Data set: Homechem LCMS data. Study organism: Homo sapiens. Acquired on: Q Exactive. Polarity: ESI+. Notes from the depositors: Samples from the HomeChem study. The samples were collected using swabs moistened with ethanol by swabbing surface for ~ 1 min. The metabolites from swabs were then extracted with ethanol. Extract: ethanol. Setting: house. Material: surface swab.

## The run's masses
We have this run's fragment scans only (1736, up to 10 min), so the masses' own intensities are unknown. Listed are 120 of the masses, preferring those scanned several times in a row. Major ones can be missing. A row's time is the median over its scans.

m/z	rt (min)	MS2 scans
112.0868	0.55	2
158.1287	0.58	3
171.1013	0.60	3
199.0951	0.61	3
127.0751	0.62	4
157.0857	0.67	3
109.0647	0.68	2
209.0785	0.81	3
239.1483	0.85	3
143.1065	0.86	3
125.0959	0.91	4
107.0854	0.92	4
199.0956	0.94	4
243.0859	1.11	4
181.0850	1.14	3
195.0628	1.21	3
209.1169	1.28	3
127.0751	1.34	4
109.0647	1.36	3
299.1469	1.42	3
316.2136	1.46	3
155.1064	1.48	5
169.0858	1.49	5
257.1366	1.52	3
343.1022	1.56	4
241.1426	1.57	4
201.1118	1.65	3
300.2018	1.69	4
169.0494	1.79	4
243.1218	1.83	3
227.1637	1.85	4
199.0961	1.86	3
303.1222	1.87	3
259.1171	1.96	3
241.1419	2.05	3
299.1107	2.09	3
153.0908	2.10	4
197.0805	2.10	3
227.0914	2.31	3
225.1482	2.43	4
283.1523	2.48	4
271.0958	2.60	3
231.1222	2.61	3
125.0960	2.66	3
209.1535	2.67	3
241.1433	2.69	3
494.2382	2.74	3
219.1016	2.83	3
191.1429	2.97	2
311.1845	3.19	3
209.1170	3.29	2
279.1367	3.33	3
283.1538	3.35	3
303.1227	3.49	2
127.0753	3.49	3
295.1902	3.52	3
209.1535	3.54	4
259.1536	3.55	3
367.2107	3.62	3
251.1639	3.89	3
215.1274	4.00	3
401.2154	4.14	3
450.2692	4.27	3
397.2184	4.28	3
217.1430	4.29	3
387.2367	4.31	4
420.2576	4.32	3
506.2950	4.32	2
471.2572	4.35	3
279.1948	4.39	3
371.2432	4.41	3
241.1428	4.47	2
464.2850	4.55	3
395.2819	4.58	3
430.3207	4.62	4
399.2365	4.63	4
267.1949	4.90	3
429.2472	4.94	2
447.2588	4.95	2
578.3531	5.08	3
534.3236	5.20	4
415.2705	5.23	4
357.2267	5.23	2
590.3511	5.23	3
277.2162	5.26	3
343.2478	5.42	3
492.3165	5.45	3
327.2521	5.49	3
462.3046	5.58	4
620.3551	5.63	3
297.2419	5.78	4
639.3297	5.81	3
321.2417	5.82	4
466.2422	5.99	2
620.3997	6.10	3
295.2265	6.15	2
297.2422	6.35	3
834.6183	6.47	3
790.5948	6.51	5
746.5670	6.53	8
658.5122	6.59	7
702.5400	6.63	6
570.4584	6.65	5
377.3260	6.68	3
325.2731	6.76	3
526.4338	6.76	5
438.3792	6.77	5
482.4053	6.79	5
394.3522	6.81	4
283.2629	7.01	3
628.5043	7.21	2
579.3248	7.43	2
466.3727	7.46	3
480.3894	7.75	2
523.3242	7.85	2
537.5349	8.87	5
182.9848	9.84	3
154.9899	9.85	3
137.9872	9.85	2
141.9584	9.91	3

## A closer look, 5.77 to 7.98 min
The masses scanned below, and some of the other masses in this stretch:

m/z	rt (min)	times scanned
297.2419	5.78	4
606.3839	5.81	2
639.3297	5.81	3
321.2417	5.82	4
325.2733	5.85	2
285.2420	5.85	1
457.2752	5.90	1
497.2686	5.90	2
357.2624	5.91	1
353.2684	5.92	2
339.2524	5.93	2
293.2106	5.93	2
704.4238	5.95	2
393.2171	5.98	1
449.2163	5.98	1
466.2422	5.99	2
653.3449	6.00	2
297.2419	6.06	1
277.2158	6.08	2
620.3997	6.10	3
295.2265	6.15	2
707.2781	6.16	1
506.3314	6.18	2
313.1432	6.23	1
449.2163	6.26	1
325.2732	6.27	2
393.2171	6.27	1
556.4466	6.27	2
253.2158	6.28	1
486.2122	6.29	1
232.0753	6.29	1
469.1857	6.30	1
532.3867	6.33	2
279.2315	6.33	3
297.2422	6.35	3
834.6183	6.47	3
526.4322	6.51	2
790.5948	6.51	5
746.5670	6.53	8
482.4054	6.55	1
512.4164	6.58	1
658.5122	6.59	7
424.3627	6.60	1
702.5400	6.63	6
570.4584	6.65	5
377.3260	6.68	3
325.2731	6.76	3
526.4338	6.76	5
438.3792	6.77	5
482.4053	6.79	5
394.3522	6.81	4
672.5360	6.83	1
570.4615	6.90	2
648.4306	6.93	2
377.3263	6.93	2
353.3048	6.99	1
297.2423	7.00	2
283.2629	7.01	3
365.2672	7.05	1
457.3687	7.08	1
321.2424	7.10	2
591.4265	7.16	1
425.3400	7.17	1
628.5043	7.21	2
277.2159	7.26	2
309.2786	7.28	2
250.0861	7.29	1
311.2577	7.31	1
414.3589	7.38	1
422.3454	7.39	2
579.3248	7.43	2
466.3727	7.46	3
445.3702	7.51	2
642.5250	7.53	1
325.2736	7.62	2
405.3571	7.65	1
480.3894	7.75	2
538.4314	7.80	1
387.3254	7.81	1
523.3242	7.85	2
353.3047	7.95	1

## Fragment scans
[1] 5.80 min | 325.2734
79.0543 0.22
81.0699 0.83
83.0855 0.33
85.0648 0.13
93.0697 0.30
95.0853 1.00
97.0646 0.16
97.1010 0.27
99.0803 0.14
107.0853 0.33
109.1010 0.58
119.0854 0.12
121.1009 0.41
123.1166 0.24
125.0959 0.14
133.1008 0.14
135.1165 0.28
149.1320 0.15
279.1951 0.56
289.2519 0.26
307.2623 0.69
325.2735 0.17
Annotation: Level 3: related to FA 20:2, with +O (+15.9949 Da). That gives C20H36O3 ([M+H]+). Probably an extra oxygen (hydroxylated or oxidized form); the site is not known. The scaffold is a hypothesis.
Assigned peaks: 79.0543 C6H7+ | 81.0699 C6H9+ | 83.0855 C6H11+ | 85.0648 C5H9O+ | 93.0697 C7H9+ | 95.0853 C7H11+ | 97.0646 C6H9O+ | 97.1010 C7H13+ | 99.0803 C6H11O+ | 107.0853 C8H11+ | 109.1010 C8H13+ | 119.0854 C9H11+ | 123.1166 C9H15+ | 135.1165 C10H15+ (loss of C10H22O3) | 149.1320 C11H17+ (loss of C9H20O3) | 289.2519 C20H33O+ (loss of 2 H2O) | 307.2623 C20H35O2+ (loss of H2O) | 325.2735 C20H37O3+ precursor

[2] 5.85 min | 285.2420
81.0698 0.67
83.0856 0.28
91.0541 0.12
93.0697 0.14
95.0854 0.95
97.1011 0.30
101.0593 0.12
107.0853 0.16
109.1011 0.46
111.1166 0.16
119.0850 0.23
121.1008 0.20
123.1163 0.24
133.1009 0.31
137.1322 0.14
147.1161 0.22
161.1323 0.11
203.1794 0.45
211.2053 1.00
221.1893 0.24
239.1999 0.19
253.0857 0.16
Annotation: C17H33O3+; most likely C17H32O3 as [M+H]+. No structure assigned. (p = 0.74).
Assigned peaks: 81.0698 C6H9+ | 83.0856 C6H11+ | 91.0541 C7H7+ | 93.0697 C7H9+ | 95.0854 C7H11+ (loss of C10H22O3) | 97.1011 C7H13+ (loss of C10H20O3) | 101.0593 C5H9O2+ (loss of C12H24O) | 107.0853 C8H11+ | 109.1011 C8H13+ (loss of C9H20O3) | 111.1166 C8H15+ (loss of C9H18O3) | 119.0850 C9H11+ | 123.1163 C9H15+ (loss of C8H18O3) | 137.1322 C10H17+ (loss of C7H16O3) | 147.1161 C11H15+ | 203.1794 C15H23+ | 211.2053 C14H27O+ (loss of C3H6O2) | 221.1893 C15H25O+ | 239.1999 C15H27O2+ (loss of C2H6O)

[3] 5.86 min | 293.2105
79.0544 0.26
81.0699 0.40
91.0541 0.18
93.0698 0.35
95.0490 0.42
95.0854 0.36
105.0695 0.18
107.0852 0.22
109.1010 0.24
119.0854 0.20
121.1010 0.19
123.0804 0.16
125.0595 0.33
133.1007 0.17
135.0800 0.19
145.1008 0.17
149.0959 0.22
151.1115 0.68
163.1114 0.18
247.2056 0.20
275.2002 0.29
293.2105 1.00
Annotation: Composition C18H29O3+; not identified further. (p = 1.00).
Assigned peaks: 79.0544 C6H7+ | 81.0699 C6H9+ | 91.0541 C7H7+ | 93.0698 C7H9+ | 95.0490 C6H7O+ (loss of C12H22O2) | 95.0854 C7H11+ (loss of C11H18O3) | 105.0695 C8H9+ (loss of C10H20O3) | 107.0852 C8H11+ (loss of C10H18O3) | 109.1010 C8H13+ (loss of C10H16O3) | 119.0854 C9H11+ (loss of C9H18O3) | 125.0595 C7H9O2+ (loss of C11H20O) | 145.1008 C11H13+ (loss of C7H16O3) | 149.0959 C10H13O+ (loss of C8H16O2) | 151.1115 C10H15O+ (loss of C8H14O2) | 163.1114 C11H15O+ (loss of C7H14O2) | 247.2056 C17H27O+ (loss of CH2O2) | 275.2002 C18H27O2+ (loss of H2O) | 293.2105 C18H29O3+ precursor

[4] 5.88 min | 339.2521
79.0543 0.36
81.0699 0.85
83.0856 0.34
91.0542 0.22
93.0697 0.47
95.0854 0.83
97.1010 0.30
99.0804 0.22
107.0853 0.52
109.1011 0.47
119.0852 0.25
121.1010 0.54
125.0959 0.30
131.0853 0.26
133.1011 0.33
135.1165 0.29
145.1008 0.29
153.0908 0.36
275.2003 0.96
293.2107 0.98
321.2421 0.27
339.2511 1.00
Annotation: Composition C20H35O4+; not identified further. (p = 1.00).
Assigned peaks: 79.0543 C6H7+ | 81.0699 C6H9+ | 83.0856 C6H11+ | 91.0542 C7H7+ | 93.0697 C7H9+ | 95.0854 C7H11+ | 97.1010 C7H13+ | 99.0804 C6H11O+ | 107.0853 C8H11+ | 109.1011 C8H13+ | 119.0852 C9H11+ | 131.0853 C10H11+ | 135.1165 C10H15+ | 145.1008 C11H13+ | 153.0908 C9H13O2+ (loss of C11H22O2) | 275.2003 C18H27O2+ | 293.2107 C18H29O3+ (loss of C2H6O) | 321.2421 C20H33O3+ (loss of H2O) | 339.2511 C20H35O4+ precursor

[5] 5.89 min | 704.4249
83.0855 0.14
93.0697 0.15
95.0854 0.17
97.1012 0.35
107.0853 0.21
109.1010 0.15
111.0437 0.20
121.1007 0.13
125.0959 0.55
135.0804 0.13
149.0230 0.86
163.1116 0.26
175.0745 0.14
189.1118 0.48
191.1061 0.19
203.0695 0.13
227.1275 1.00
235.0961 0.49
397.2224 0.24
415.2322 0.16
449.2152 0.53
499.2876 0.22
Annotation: Ion formula probably C32H66NO13S+. Another ion of the same compound would help confirm this. (p = 0.54).
Assigned peaks: 83.0855 C6H11+ | 93.0697 C7H9+ | 95.0854 C7H11+ | 97.1012 C7H13+ | 107.0853 C8H11+ | 109.1010 C8H13+ | 111.0437 C6H7O2+ | 149.0230 C8H5O3+ | 163.1116 C11H15O+ | 175.0745 C11H11O2+ | 189.1118 C9H17O4+ | 191.1061 C12H15O2+ | 203.0695 C12H11O3+ | 227.1275 C12H19O4+ | 235.0961 C13H15O4+

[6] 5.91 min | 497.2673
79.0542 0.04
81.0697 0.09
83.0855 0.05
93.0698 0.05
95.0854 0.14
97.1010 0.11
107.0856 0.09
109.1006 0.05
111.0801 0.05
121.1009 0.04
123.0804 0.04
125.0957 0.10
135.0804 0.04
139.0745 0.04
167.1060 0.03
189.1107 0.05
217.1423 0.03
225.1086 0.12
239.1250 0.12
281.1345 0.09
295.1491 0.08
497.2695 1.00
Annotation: Fragments with one fitting formula: 111.0801 C7H11O+, 109.1006 C8H13+, 107.0856 C8H11+, 97.1010 C7H13+, 95.0854 C7H11+, 93.0698 C7H9+, 83.0855 C6H11+, 81.0697 C6H9+, 79.0542 C6H7+. Formula: undetermined. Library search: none.

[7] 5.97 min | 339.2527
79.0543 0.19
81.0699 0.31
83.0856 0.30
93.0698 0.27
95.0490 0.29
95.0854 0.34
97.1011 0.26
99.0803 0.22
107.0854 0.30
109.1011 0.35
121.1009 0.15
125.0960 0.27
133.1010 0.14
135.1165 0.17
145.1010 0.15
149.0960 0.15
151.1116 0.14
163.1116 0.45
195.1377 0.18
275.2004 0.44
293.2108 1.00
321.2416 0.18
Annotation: A weak lead: FA 18:3;O2 ethyl ester, C20H34O4, [M+H]+. (p = 0.51).
Assigned peaks: 79.0543 C6H7+ | 81.0699 C6H9+ | 83.0856 C6H11+ | 93.0698 C7H9+ | 95.0490 C6H7O+ | 95.0854 C7H11+ | 97.1011 C7H13+ | 99.0803 C6H11O+ | 107.0854 C8H11+ | 109.1011 C8H13+ | 135.1165 C10H15+ | 145.1010 C11H13+ | 149.0960 C10H13O+ (loss of C10H22O3) | 151.1116 C10H15O+ (loss of C10H20O3) | 163.1116 C11H15O+ (loss of C9H20O3) | 195.1377 C12H19O2+ (loss of C8H16O2) | 275.2004 C18H27O2+ | 293.2108 C18H29O3+ (loss of C2H6O) | 321.2416 C20H33O3+ (loss of H2O)

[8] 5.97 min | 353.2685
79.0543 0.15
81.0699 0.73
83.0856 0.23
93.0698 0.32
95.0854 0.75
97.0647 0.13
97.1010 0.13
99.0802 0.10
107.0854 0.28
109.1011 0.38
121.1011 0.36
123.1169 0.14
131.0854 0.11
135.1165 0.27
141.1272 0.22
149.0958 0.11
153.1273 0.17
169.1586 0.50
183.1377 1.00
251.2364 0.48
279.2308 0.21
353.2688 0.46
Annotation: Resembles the [M+H]+ spectrum of FA 20:3 (m/z 307.2632); the precursor differs by +CH2O2. So [M+H]+ of C21H36O4. The link is tentative.
Assigned peaks: 79.0543 C6H7+ | 81.0699 C6H9+ | 83.0856 C6H11+ | 93.0698 C7H9+ | 95.0854 C7H11+ | 97.0647 C6H9O+ | 97.1010 C7H13+ | 99.0802 C6H11O+ | 107.0854 C8H11+ | 109.1011 C8H13+ | 123.1169 C9H15+ | 131.0854 C10H11+ | 135.1165 C10H15+ | 149.0958 C10H13O+ | 153.1273 C10H17O+ | 183.1377 C11H19O2+ (loss of C10H18O2) | 353.2688 C21H37O4+ precursor

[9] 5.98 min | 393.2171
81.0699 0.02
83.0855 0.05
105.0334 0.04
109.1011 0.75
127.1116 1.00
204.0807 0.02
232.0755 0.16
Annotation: C24H29N2O3+; most likely C24H25NO3 as [M+NH4]+. No structure assigned. (p = 0.77). Class: Benzene and substituted derivatives.
Assigned peaks: 83.0855 C6H11+ | 109.1011 C8H13+ | 127.1116 C8H15O+ | 232.0755 C16H10NO+ (loss of C8H19NO2)

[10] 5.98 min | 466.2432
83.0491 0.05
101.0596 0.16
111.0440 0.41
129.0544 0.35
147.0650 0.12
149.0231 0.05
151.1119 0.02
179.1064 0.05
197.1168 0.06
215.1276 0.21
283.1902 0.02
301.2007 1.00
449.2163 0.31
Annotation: C24H36NO8+; most likely C24H32O8 as [M+NH4]+. No structure assigned. (p = 0.93).
Assigned peaks: 83.0491 C5H7O+ | 101.0596 C5H9O2+ | 111.0440 C6H7O2+ | 129.0544 C6H9O3+ | 147.0650 C6H11O4+ | 149.0231 C8H5O3+ | 179.1064 C11H15O2+ | 197.1168 C11H17O3+ | 215.1276 C11H19O4+ | 301.2007 C16H29O5+ (loss of C8H7NO3) | 449.2163 C24H33O8+ (loss of NH3)

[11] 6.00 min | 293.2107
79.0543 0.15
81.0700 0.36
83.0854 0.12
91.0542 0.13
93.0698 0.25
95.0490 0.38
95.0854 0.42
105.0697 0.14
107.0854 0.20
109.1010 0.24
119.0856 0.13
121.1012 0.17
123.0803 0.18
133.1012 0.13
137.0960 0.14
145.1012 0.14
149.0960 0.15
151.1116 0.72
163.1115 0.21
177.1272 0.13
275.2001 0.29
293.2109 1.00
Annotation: Composition C18H29O3+; not identified further. (p = 1.00).
Assigned peaks: 79.0543 C6H7+ | 81.0700 C6H9+ | 83.0854 C6H11+ | 91.0542 C7H7+ | 93.0698 C7H9+ | 95.0490 C6H7O+ (loss of C12H22O2) | 95.0854 C7H11+ (loss of C11H18O3) | 105.0697 C8H9+ (loss of C10H20O3) | 107.0854 C8H11+ (loss of C10H18O3) | 109.1010 C8H13+ (loss of C10H16O3) | 119.0856 C9H11+ (loss of C9H18O3) | 137.0960 C9H13O+ (loss of C9H16O2) | 145.1012 C11H13+ (loss of C7H16O3) | 149.0960 C10H13O+ (loss of C8H16O2) | 151.1116 C10H15O+ (loss of C8H14O2) | 163.1115 C11H15O+ (loss of C7H14O2) | 177.1272 C12H17O+ (loss of C6H12O2) | 275.2001 C18H27O2+ (loss of H2O) | 293.2109 C18H29O3+ precursor

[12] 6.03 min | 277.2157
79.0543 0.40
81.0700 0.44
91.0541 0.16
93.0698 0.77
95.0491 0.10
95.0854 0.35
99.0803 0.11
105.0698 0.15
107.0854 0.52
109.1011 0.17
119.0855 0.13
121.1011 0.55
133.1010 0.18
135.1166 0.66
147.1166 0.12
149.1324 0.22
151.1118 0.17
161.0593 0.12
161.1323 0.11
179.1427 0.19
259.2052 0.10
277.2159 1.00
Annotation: Composition C18H29O2+; not identified further. May be an in-source fragment. (p = 1.00).
Assigned peaks: 79.0543 C6H7+ (loss of C12H22O2) | 81.0700 C6H9+ (loss of C12H20O2) | 91.0541 C7H7+ (loss of C11H22O2) | 93.0698 C7H9+ (loss of C11H20O2) | 95.0491 C6H7O+ (loss of C12H22O) | 95.0854 C7H11+ (loss of C11H18O2) | 99.0803 C6H11O+ (loss of C12H18O) | 105.0698 C8H9+ (loss of C10H20O2) | 107.0854 C8H11+ (loss of C10H18O2) | 109.1011 C8H13+ (loss of C10H16O2) | 119.0855 C9H11+ (loss of C9H18O2) | 135.1166 C10H15+ (loss of C8H14O2) | 147.1166 C11H15+ (loss of C7H14O2) | 149.1324 C11H17+ (loss of C7H12O2) | 151.1118 C10H15O+ (loss of C8H14O) | 161.1323 C12H17+ (loss of C6H12O2) | 179.1427 C12H19O+ (loss of C6H10O) | 259.2052 C18H27O+ (loss of H2O) | 277.2159 C18H29O2+ precursor

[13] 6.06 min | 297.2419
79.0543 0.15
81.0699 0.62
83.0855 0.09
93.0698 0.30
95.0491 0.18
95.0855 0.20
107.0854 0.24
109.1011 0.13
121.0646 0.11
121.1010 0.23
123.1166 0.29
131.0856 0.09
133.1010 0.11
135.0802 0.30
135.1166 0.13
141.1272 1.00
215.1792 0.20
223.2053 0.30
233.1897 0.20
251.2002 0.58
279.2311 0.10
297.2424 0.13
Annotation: Composition C18H33O3+; not identified further. (p = 0.99).
Assigned peaks: 79.0543 C6H7+ | 81.0699 C6H9+ | 83.0855 C6H11+ | 93.0698 C7H9+ | 95.0491 C6H7O+ | 95.0855 C7H11+ | 107.0854 C8H11+ (loss of C10H22O3) | 109.1011 C8H13+ (loss of C10H20O3) | 121.0646 C8H9O+ | 123.1166 C9H15+ (loss of C9H18O3) | 131.0856 C10H11+ | 135.1166 C10H15+ (loss of C8H18O3) | 141.1272 C9H17O+ (loss of C9H16O2) | 215.1792 C16H23+ | 223.2053 C15H27O+ (loss of C3H6O2) | 233.1897 C16H25O+ | 251.2002 C16H27O2+ (loss of C2H6O) | 279.2311 C18H31O2+ (loss of H2O) | 297.2424 C18H33O3+ precursor

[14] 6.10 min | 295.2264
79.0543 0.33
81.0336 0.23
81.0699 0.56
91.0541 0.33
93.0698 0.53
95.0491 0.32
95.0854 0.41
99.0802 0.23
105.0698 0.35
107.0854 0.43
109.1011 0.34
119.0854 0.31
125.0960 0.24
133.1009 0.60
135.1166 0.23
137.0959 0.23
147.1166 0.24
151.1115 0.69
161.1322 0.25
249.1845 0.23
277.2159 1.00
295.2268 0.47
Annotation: C18H31O3+; most likely C18H30O3 as [M+H]+. No structure assigned. (p = 0.84).
Assigned peaks: 79.0543 C6H7+ | 81.0336 C5H5O+ | 81.0699 C6H9+ | 91.0541 C7H7+ | 93.0698 C7H9+ | 95.0491 C6H7O+ | 95.0854 C7H11+ | 99.0802 C6H11O+ (loss of C12H20O2) | 105.0698 C8H9+ (loss of C10H22O3) | 107.0854 C8H11+ (loss of C10H20O3) | 109.1011 C8H13+ (loss of C10H18O3) | 119.0854 C9H11+ (loss of C9H20O3) | 135.1166 C10H15+ (loss of C8H16O3) | 137.0959 C9H13O+ (loss of C9H18O2) | 147.1166 C11H15+ (loss of C7H16O3) | 151.1115 C10H15O+ (loss of C8H16O2) | 161.1322 C12H17+ (loss of C6H14O3) | 249.1845 C16H25O2+ (loss of C2H6O) | 277.2159 C18H29O2+ (loss of H2O) | 295.2268 C18H31O3+ precursor

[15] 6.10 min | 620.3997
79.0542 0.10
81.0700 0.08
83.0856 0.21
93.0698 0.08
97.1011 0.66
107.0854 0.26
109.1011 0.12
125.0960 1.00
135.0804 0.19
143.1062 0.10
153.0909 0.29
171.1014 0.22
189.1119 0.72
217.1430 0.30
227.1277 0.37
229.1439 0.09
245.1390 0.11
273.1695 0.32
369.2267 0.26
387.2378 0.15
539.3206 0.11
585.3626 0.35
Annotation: C31H58NO11+; most likely C31H54O11 as [M+NH4]+. No structure assigned. (p = 0.99).
Assigned peaks: 79.0542 C6H7+ | 81.0700 C6H9+ | 83.0856 C6H11+ | 93.0698 C7H9+ | 97.1011 C7H13+ | 107.0854 C8H11+ | 109.1011 C8H13+ | 143.1062 C8H15O2+ | 153.0909 C9H13O2+ | 171.1014 C9H15O3+ | 189.1119 C9H17O4+ | 217.1430 C11H21O4+ | 227.1277 C12H19O4+ | 229.1439 C12H21O4+ | 245.1390 C12H21O5+ | 273.1695 C14H25O5+ | 369.2267 C20H33O6+ | 387.2378 C20H35O7+ | 539.3206 C29H47O9+ | 585.3626 C31H53O10+ (loss of H2O + NH3)

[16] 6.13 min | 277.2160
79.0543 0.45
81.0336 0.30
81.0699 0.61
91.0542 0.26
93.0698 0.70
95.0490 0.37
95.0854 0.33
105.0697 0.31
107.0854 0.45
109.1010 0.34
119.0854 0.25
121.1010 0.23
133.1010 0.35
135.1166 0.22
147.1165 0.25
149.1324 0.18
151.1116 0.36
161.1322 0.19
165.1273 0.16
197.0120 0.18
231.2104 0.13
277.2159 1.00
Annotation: Appears at about the same time as scan 14, and the two masses fit one molecule, C18H30O3, as [M+H]+ there and [M+H-H2O]+ here. The ion is then C18H29O2+.
Assigned peaks: 79.0543 C6H7+ (loss of C12H22O2) | 81.0336 C5H5O+ (loss of C13H24O) | 81.0699 C6H9+ (loss of C12H20O2) | 91.0542 C7H7+ (loss of C11H22O2) | 93.0698 C7H9+ (loss of C11H20O2) | 95.0490 C6H7O+ (loss of C12H22O) | 95.0854 C7H11+ (loss of C11H18O2) | 105.0697 C8H9+ (loss of C10H20O2) | 107.0854 C8H11+ (loss of C10H18O2) | 109.1010 C8H13+ (loss of C10H16O2) | 119.0854 C9H11+ (loss of C9H18O2) | 135.1166 C10H15+ (loss of C8H14O2) | 147.1165 C11H15+ (loss of C7H14O2) | 149.1324 C11H17+ (loss of C7H12O2) | 151.1116 C10H15O+ (loss of C8H14O) | 161.1322 C12H17+ (loss of C6H12O2) | 165.1273 C11H17O+ (loss of C7H12O) | 231.2104 C17H27+ (loss of CH2O2) | 277.2159 C18H29O2+ precursor

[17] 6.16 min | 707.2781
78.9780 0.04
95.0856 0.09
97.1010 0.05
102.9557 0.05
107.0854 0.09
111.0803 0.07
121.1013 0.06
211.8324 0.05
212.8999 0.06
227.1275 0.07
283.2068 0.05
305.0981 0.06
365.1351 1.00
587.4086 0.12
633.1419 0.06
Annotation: Ion formula probably C40H44NaO10+. A better scan would help confirm this. (p = 0.79).
Assigned peaks: 78.9780 C2NaO2+ | 95.0856 C7H11+ | 97.1010 C7H13+ | 107.0854 C8H11+ | 111.0803 C7H11O+ | 227.1275 C12H19O4+ | 305.0981 C14H18NaO6+ | 365.1351 C20H22NaO5+

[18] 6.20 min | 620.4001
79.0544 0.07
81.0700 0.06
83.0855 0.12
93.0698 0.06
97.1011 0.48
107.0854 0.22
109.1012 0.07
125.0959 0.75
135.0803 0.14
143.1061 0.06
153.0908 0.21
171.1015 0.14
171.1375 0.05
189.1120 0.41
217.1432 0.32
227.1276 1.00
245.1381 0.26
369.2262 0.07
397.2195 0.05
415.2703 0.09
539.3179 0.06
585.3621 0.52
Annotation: C31H58NO11+; most likely C31H54O11 as [M+NH4]+. No structure assigned. (p = 0.98).
Assigned peaks: 79.0544 C6H7+ | 81.0700 C6H9+ | 83.0855 C6H11+ | 93.0698 C7H9+ | 97.1011 C7H13+ | 107.0854 C8H11+ | 109.1012 C8H13+ | 143.1061 C8H15O2+ | 153.0908 C9H13O2+ | 171.1015 C9H15O3+ | 171.1375 C10H19O2+ | 189.1120 C9H17O4+ | 217.1432 C11H21O4+ | 227.1276 C12H19O4+ | 245.1381 C12H21O5+ | 369.2262 C20H33O6+ | 415.2703 C22H39O7+ | 585.3621 C31H53O10+ (loss of H2O + NH3)

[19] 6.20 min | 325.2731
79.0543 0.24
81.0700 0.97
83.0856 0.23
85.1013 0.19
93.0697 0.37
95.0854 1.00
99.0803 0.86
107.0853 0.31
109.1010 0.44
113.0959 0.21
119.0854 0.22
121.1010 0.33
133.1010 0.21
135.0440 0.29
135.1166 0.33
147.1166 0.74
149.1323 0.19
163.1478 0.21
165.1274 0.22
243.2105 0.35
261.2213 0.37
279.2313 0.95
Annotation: Composition C20H37O3+; not identified further. (p = 1.00).
Assigned peaks: 79.0543 C6H7+ | 81.0700 C6H9+ | 83.0856 C6H11+ | 85.1013 C6H13+ | 93.0697 C7H9+ | 95.0854 C7H11+ | 99.0803 C6H11O+ | 107.0853 C8H11+ | 109.1010 C8H13+ | 113.0959 C7H13O+ | 119.0854 C9H11+ | 135.1166 C10H15+ (loss of C10H22O3) | 147.1166 C11H15+ | 149.1323 C11H17+ (loss of C9H20O3) | 163.1478 C12H19+ (loss of C8H18O3) | 165.1274 C11H17O+ (loss of C9H20O2) | 243.2105 C18H27+ | 261.2213 C18H29O+ | 279.2313 C18H31O2+ (loss of C2H6O)

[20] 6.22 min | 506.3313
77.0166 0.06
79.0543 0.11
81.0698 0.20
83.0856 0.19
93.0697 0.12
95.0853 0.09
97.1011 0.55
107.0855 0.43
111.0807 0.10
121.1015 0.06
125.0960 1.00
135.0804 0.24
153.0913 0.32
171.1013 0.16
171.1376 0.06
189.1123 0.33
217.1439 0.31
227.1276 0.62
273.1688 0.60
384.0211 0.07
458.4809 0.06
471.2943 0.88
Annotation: C25H48NO9+; most likely C25H44O9 as [M+NH4]+. No structure assigned. (p = 0.98).
Assigned peaks: 79.0543 C6H7+ | 81.0698 C6H9+ | 83.0856 C6H11+ | 93.0697 C7H9+ | 95.0853 C7H11+ | 97.1011 C7H13+ | 107.0855 C8H11+ | 111.0807 C7H11O+ | 153.0913 C9H13O2+ | 171.1013 C9H15O3+ | 171.1376 C10H19O2+ | 189.1123 C9H17O4+ | 217.1439 C11H21O4+ | 227.1276 C12H19O4+ | 273.1688 C14H25O5+ | 471.2943 C25H43O8+ (loss of H2O + NH3)

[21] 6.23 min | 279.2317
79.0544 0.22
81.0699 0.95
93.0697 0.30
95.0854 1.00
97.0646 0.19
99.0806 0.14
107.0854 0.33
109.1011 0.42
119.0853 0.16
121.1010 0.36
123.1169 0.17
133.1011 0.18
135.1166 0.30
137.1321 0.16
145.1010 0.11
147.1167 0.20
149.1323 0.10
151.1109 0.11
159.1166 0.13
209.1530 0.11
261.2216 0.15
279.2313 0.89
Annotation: Composition C18H31O2+; not identified further. (p = 1.00).
Assigned peaks: 79.0544 C6H7+ | 81.0699 C6H9+ (loss of C12H22O2) | 93.0697 C7H9+ (loss of C11H22O2) | 95.0854 C7H11+ (loss of C11H20O2) | 97.0646 C6H9O+ (loss of C12H22O) | 99.0806 C6H11O+ (loss of C12H20O) | 107.0854 C8H11+ (loss of C10H20O2) | 109.1011 C8H13+ (loss of C10H18O2) | 119.0853 C9H11+ (loss of C9H20O2) | 123.1169 C9H15+ (loss of C9H16O2) | 135.1166 C10H15+ (loss of C8H16O2) | 137.1321 C10H17+ (loss of C8H14O2) | 145.1010 C11H13+ | 147.1167 C11H15+ (loss of C7H16O2) | 149.1323 C11H17+ (loss of C7H14O2) | 151.1109 C10H15O+ (loss of C8H16O) | 209.1530 C13H21O2+ (loss of C5H10) | 261.2216 C18H29O+ (loss of H2O) | 279.2313 C18H31O2+ precursor

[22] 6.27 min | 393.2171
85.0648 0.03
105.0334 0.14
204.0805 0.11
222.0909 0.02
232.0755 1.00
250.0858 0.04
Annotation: C24H29N2O3+; most likely C24H25NO3 as [M+NH4]+. No structure assigned. (p = 0.96).
Assigned peaks: 105.0334 C7H5O+ | 204.0805 C15H10N+ (loss of C9H19NO3) | 232.0755 C16H10NO+ (loss of C8H19NO2)

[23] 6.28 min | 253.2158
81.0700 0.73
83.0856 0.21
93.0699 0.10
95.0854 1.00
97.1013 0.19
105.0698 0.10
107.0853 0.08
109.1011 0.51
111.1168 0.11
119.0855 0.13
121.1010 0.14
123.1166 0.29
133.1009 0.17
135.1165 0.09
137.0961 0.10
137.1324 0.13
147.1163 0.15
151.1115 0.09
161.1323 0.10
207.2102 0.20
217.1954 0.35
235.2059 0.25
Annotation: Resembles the [M+H]+ spectrum of FA 20:2 (m/z 309.2788); the precursor differs by -C4H8. Formula C16H28O2, [M+H]+. Probably C4H8 fewer (shorter chain); the site is not known.
Assigned peaks: 81.0700 C6H9+ (loss of C10H20O2) | 83.0856 C6H11+ (loss of C10H18O2) | 93.0699 C7H9+ (loss of C9H20O2) | 95.0854 C7H11+ (loss of C9H18O2) | 97.1013 C7H13+ (loss of C9H16O2) | 105.0698 C8H9+ | 107.0853 C8H11+ (loss of C8H18O2) | 109.1011 C8H13+ (loss of C8H16O2) | 111.1168 C8H15+ (loss of C8H14O2) | 119.0855 C9H11+ | 123.1166 C9H15+ (loss of C7H14O2) | 135.1165 C10H15+ (loss of C6H14O2) | 137.0961 C9H13O+ (loss of C7H16O) | 137.1324 C10H17+ (loss of C6H12O2) | 151.1115 C10H15O+ (loss of C6H14O) | 217.1954 C16H25+ (loss of 2 H2O) | 235.2059 C16H27O+ (loss of H2O)

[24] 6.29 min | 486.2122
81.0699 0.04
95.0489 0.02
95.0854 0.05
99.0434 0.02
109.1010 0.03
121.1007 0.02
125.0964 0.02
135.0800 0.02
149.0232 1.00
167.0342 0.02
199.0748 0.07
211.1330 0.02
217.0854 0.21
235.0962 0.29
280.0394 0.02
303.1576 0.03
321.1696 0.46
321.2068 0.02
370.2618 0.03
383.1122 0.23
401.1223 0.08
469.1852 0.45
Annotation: C26H32NO8+; most likely C26H28O8 as [M+NH4]+. No structure assigned. (p = 0.98).
Possible structures for C26H28O8 [M+NH4]+ (probability): CC1(C)COC(=O)c2ccccc2C(=O)OCC(C)(C)COC(=O)c2ccccc2C(=O)OC1: 0.27 | CC1(C)COC(=O)c2ccc(cc2)C(=O)OCC(C)(C)COC(=O)c2ccc(cc2)C(=O)OC1: 0.09 | CC1(C)COC(=O)c2cccc(c2)C(=O)OCC(C)(C)COC(=O)c2cccc(c2)C(=O)OC1: 0.08 | O=C1OCCCCCOC(=O)c2ccc(cc2)C(=O)OCCCCCOC(=O)c2ccc1cc2: 0.07 | other: 0.49
Assigned peaks: 81.0699 C6H9+ | 95.0854 C7H11+ | 149.0232 C8H5O3+ | 199.0748 C13H11O2+ | 217.0854 C13H13O3+ | 235.0962 C13H15O4+ | 321.1696 C18H25O5+ (loss of C8H7NO3) | 383.1122 C21H19O7+ (loss of C5H13NO) | 401.1223 C21H21O8+ (loss of C5H11N) | 469.1852 C26H29O8+ (loss of NH3)

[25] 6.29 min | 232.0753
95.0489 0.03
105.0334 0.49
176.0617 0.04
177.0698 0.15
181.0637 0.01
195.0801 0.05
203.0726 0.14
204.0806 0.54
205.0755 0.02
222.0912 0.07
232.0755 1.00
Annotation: [M+H-H2O]+ of C16H11NO2, probably 2-Cyano-3,3-diphenylacrylic acid, N#CC(C(=O)O)=C(c1ccccc1)c1ccccc1. (p = 0.80).
Possible structures for C16H11NO2 [M+H-H2O]+ (probability): 2-Cyano-3,3-diphenylacrylic acid, N#CC(C(=O)O)=C(c1ccccc1)c1ccccc1: 0.80 | other: 0.20
Assigned peaks: 105.0334 C7H5O+ (loss of C9H5N) | 177.0698 C14H9+ (loss of C2HNO) | 203.0726 C15H9N+• | 204.0806 C15H10N+ (loss of CO) | 232.0755 C16H10NO+ precursor

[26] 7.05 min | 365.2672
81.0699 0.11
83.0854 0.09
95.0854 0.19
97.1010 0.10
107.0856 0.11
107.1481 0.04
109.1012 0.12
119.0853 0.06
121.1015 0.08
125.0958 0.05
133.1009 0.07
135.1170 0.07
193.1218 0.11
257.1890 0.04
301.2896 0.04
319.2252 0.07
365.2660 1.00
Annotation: Ion formula probably C22H37O4+. Another ion of the same compound would help confirm this. (p = 0.61).
Assigned peaks: 81.0699 C6H9+ | 83.0854 C6H11+ | 95.0854 C7H11+ | 97.1010 C7H13+ | 107.0856 C8H11+ | 109.1012 C8H13+ | 119.0853 C9H11+ | 135.1170 C10H15+ | 193.1218 C12H17O2+ (loss of C10H20O2) | 319.2252 C20H31O3+ (loss of C2H6O) | 365.2660 C22H37O4+ precursor

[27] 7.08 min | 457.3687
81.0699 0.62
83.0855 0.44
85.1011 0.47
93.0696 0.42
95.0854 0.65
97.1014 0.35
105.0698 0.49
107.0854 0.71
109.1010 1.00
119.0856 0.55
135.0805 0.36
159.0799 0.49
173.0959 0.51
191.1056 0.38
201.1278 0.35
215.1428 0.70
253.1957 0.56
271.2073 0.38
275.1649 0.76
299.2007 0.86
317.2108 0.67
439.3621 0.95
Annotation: Composition C30H49O3+; not identified further. (p = 1.00).
Assigned peaks: 81.0699 C6H9+ | 83.0855 C6H11+ | 85.1011 C6H13+ | 93.0696 C7H9+ | 95.0854 C7H11+ | 97.1014 C7H13+ | 105.0698 C8H9+ | 107.0854 C8H11+ | 109.1010 C8H13+ | 119.0856 C9H11+ | 159.0799 C11H11O+ | 173.0959 C12H13O+ | 191.1056 C12H15O2+ | 201.1278 C14H17O+ | 215.1428 C15H19O+ | 253.1957 C19H25+ | 275.1649 C17H23O3+ (loss of C13H26) | 299.2007 C20H27O2+ (loss of C10H22O) | 317.2108 C20H29O3+ (loss of C10H20)

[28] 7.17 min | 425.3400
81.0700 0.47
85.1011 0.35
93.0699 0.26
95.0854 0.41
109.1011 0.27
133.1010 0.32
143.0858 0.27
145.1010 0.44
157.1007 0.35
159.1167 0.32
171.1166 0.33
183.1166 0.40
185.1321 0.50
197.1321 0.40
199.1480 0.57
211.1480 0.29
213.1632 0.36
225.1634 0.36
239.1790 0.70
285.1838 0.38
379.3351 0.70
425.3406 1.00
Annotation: Composition C29H45O2+; not identified further. (p = 0.93).
Assigned peaks: 81.0700 C6H9+ | 85.1011 C6H13+ | 93.0699 C7H9+ | 95.0854 C7H11+ | 109.1011 C8H13+ | 143.0858 C11H11+ | 145.1010 C11H13+ | 157.1007 C12H13+ | 159.1167 C12H15+ | 171.1166 C13H15+ | 183.1166 C14H15+ | 185.1321 C14H17+ | 197.1321 C15H17+ | 199.1480 C15H19+ | 211.1480 C16H19+ | 213.1632 C16H21+ | 225.1634 C17H21+ | 239.1790 C18H23+ (loss of C11H22O2) | 285.1838 C19H25O2+ (loss of C10H20) | 379.3351 C28H43+ (loss of CH2O2) | 425.3406 C29H45O2+ precursor

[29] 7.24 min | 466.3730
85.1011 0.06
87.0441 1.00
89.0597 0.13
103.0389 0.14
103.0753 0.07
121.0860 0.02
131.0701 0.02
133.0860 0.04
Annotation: C24H52NO7+; most likely C24H48O7 as [M+NH4]+. No structure assigned. (p = 0.88). Class: Carboxylic acids and derivatives.
Assigned peaks: 85.1011 C6H13+ | 87.0441 C4H7O2+ | 103.0389 C4H7O3+ | 103.0753 C5H11O2+

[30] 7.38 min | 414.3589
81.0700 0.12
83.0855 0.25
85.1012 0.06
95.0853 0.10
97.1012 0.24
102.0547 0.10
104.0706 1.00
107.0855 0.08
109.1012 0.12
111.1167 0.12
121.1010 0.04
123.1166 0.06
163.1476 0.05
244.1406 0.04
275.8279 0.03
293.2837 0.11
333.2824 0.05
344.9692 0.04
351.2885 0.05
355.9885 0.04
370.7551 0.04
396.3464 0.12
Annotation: Composition C24H48NO4+; not identified further. (p = 1.00). Class: Carboxylic acids and derivatives.
Assigned peaks: 81.0700 C6H9+ | 83.0855 C6H11+ | 85.1012 C6H13+ | 95.0853 C7H11+ | 97.1012 C7H13+ | 102.0547 C4H8NO2+ | 104.0706 C4H10NO2+ | 107.0855 C8H11+ | 109.1012 C8H13+ | 111.1167 C8H15+ | 123.1166 C9H15+ | 163.1476 C12H19+ | 293.2837 C20H37O+ (loss of C4H11NO3) | 351.2885 C22H39O3+ | 396.3464 C24H46NO3+ (loss of H2O)

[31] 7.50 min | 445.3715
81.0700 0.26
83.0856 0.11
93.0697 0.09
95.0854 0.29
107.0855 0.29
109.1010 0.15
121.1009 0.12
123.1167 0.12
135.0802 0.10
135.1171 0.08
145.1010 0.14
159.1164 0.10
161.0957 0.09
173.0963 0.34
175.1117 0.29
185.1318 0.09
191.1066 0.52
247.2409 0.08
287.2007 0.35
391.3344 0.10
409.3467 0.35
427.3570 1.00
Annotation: Fragments with one fitting formula: 159.1164 C12H15+, 145.1010 C11H13+, 135.1171 C10H15+, 123.1167 C9H15+, 109.1010 C8H13+, 107.0855 C8H11+, 95.0854 C7H11+, 93.0697 C7H9+, 83.0856 C6H11+, 81.0700 C6H9+. Formula: undetermined. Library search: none.

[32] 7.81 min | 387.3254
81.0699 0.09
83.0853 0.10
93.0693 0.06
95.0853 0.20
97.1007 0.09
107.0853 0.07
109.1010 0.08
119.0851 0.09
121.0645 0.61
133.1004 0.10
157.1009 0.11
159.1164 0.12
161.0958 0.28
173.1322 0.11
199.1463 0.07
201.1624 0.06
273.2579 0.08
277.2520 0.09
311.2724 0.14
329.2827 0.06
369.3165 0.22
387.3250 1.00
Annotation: Composition C26H43O2+; not identified further. (p = 0.98).
Assigned peaks: 81.0699 C6H9+ | 83.0853 C6H11+ | 93.0693 C7H9+ | 95.0853 C7H11+ | 97.1007 C7H13+ | 107.0853 C8H11+ | 109.1010 C8H13+ | 119.0851 C9H11+ | 121.0645 C8H9O+ | 157.1009 C12H13+ | 159.1164 C12H15+ | 161.0958 C11H13O+ | 173.1322 C13H17+ | 273.2579 C20H33+ (loss of C6H10O2) | 277.2520 C19H33O+ (loss of C7H10O) | 311.2724 C23H35+ (loss of C3H8O2) | 329.2827 C23H37O+ (loss of C3H6O) | 387.3250 C26H43O2+ precursor

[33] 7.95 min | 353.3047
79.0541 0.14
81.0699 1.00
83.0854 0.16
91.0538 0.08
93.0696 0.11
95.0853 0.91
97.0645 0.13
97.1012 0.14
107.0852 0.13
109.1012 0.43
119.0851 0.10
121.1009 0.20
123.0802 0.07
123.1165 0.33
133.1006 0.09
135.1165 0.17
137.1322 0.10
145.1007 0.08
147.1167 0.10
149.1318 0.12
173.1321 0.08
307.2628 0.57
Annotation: Composition C22H41O3+; not identified further. (p = 0.99).
Assigned peaks: 79.0541 C6H7+ | 81.0699 C6H9+ | 83.0854 C6H11+ | 91.0538 C7H7+ | 93.0696 C7H9+ | 95.0853 C7H11+ | 97.0645 C6H9O+ | 97.1012 C7H13+ | 107.0852 C8H11+ | 109.1012 C8H13+ | 119.0851 C9H11+ | 123.1165 C9H15+ | 135.1165 C10H15+ | 137.1322 C10H17+ | 145.1007 C11H13+ | 147.1167 C11H15+ | 149.1318 C11H17+ | 173.1321 C13H17+ | 307.2628 C20H35O2+ (loss of C2H6O)

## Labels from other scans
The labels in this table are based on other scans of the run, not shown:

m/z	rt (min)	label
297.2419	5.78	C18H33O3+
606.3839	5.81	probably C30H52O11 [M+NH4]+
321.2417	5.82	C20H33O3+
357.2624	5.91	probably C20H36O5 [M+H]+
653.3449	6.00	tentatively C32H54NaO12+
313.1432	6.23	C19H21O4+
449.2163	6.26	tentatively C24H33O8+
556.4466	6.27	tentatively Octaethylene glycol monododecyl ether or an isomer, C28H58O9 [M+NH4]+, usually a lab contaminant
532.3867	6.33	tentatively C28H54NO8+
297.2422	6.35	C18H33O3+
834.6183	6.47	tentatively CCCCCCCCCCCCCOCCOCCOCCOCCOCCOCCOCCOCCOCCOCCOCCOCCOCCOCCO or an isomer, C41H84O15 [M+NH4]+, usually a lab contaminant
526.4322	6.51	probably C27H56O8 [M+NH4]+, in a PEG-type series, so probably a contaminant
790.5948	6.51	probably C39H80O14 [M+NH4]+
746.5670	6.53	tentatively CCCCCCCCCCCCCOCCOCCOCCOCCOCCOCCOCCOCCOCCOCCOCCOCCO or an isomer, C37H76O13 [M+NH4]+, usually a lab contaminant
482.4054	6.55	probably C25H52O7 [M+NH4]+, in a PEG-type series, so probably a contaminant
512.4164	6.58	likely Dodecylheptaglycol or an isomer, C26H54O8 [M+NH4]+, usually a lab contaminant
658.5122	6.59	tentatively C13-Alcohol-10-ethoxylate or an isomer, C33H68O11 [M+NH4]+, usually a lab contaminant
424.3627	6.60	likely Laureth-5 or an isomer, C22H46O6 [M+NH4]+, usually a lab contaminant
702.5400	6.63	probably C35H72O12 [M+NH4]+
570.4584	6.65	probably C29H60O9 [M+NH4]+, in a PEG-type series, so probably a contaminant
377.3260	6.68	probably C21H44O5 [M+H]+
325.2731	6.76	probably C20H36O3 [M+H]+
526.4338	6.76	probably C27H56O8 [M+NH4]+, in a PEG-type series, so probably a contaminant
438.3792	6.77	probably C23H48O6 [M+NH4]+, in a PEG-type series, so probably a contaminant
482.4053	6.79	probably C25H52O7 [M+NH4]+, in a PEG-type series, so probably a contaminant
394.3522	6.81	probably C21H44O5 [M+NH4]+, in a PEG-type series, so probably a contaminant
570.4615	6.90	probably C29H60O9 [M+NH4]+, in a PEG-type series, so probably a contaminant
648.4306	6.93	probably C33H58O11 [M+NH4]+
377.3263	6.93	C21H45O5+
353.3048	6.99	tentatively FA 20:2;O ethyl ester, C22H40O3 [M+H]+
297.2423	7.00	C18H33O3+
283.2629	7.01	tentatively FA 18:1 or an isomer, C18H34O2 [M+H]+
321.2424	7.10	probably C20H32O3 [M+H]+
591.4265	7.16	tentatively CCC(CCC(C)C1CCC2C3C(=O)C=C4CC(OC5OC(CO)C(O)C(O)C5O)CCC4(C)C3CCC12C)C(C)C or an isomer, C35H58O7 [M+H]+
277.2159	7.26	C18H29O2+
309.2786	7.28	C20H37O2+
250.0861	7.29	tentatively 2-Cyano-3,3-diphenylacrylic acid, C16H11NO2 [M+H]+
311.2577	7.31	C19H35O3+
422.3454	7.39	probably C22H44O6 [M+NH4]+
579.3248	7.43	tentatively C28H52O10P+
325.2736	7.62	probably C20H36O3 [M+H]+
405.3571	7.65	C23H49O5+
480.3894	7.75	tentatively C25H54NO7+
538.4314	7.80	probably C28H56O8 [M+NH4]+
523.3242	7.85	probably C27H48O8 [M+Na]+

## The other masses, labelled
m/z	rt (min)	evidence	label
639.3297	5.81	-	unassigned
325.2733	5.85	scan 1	probably C20H36O3 [M+H]+
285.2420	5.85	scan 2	probably C17H32O3 [M+H]+
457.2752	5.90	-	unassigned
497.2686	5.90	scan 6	unassigned
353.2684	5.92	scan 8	probably C21H36O4 [M+H]+
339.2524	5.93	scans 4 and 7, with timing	tentatively FA 18:3;O2 ethyl ester, C20H34O4 [M+H]+, though it may just be [M+H-H2O]+ of the molecule that gives 357.2624 (C20H36O5)
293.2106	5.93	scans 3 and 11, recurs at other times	C18H29O3+ (perhaps background, or a peak's tail)
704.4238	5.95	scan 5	tentatively C32H66NO13S+
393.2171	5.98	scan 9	probably C24H25NO3 [M+NH4]+
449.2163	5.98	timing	probably [M+H]+ of the molecule that gives 466.2422 (C24H32O8)
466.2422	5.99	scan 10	probably C24H32O8 [M+NH4]+
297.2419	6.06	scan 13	C18H33O3+
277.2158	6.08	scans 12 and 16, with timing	probably [M+H-H2O]+ of the molecule that gives 295.2265 (C18H30O3)
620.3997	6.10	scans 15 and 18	probably C31H54O11 [M+NH4]+
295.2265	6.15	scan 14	probably C18H30O3 [M+H]+
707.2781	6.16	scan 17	tentatively C40H44NaO10+
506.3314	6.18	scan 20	probably C25H44O9 [M+NH4]+
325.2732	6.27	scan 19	C20H37O3+
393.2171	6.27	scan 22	probably C24H25NO3 [M+NH4]+
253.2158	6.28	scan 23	probably C16H28O2 [M+H]+
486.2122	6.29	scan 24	probably C26H28O8 [M+NH4]+
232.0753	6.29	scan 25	likely 2-Cyano-3,3-diphenylacrylic acid, C16H11NO2 [M+H-H2O]+
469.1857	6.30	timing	probably [M+H]+ of the molecule that gives 486.2122 (C26H28O8)
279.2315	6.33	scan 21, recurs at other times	C18H31O2+ (perhaps background, or a peak's tail)
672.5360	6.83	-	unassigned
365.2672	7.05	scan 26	tentatively C22H37O4+
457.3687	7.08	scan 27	C30H49O3+
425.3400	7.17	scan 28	C29H45O2+
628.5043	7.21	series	probably an ethoxylated polymer, one of a series 44.026 Da apart in neutral mass
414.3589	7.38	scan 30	C24H48NO4+
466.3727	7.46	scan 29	probably C24H48O7 [M+NH4]+
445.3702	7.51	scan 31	unassigned
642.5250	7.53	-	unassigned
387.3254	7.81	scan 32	C26H43O2+
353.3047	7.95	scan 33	C22H41O3+

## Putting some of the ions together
- At 5.99 min, 2 masses probably come from one molecule, C24H32O8: 466.2422 [M+NH4]+ and 449.2163 [M+H]+.
- At 6.15 min, 2 masses probably come from one molecule, C18H30O3: 295.2265 [M+H]+ and 277.2158 [M+H-H2O]+.
- At 6.29 min, 2 masses probably come from one molecule, C26H28O8: 486.2122 [M+NH4]+ and 469.1857 [M+H]+.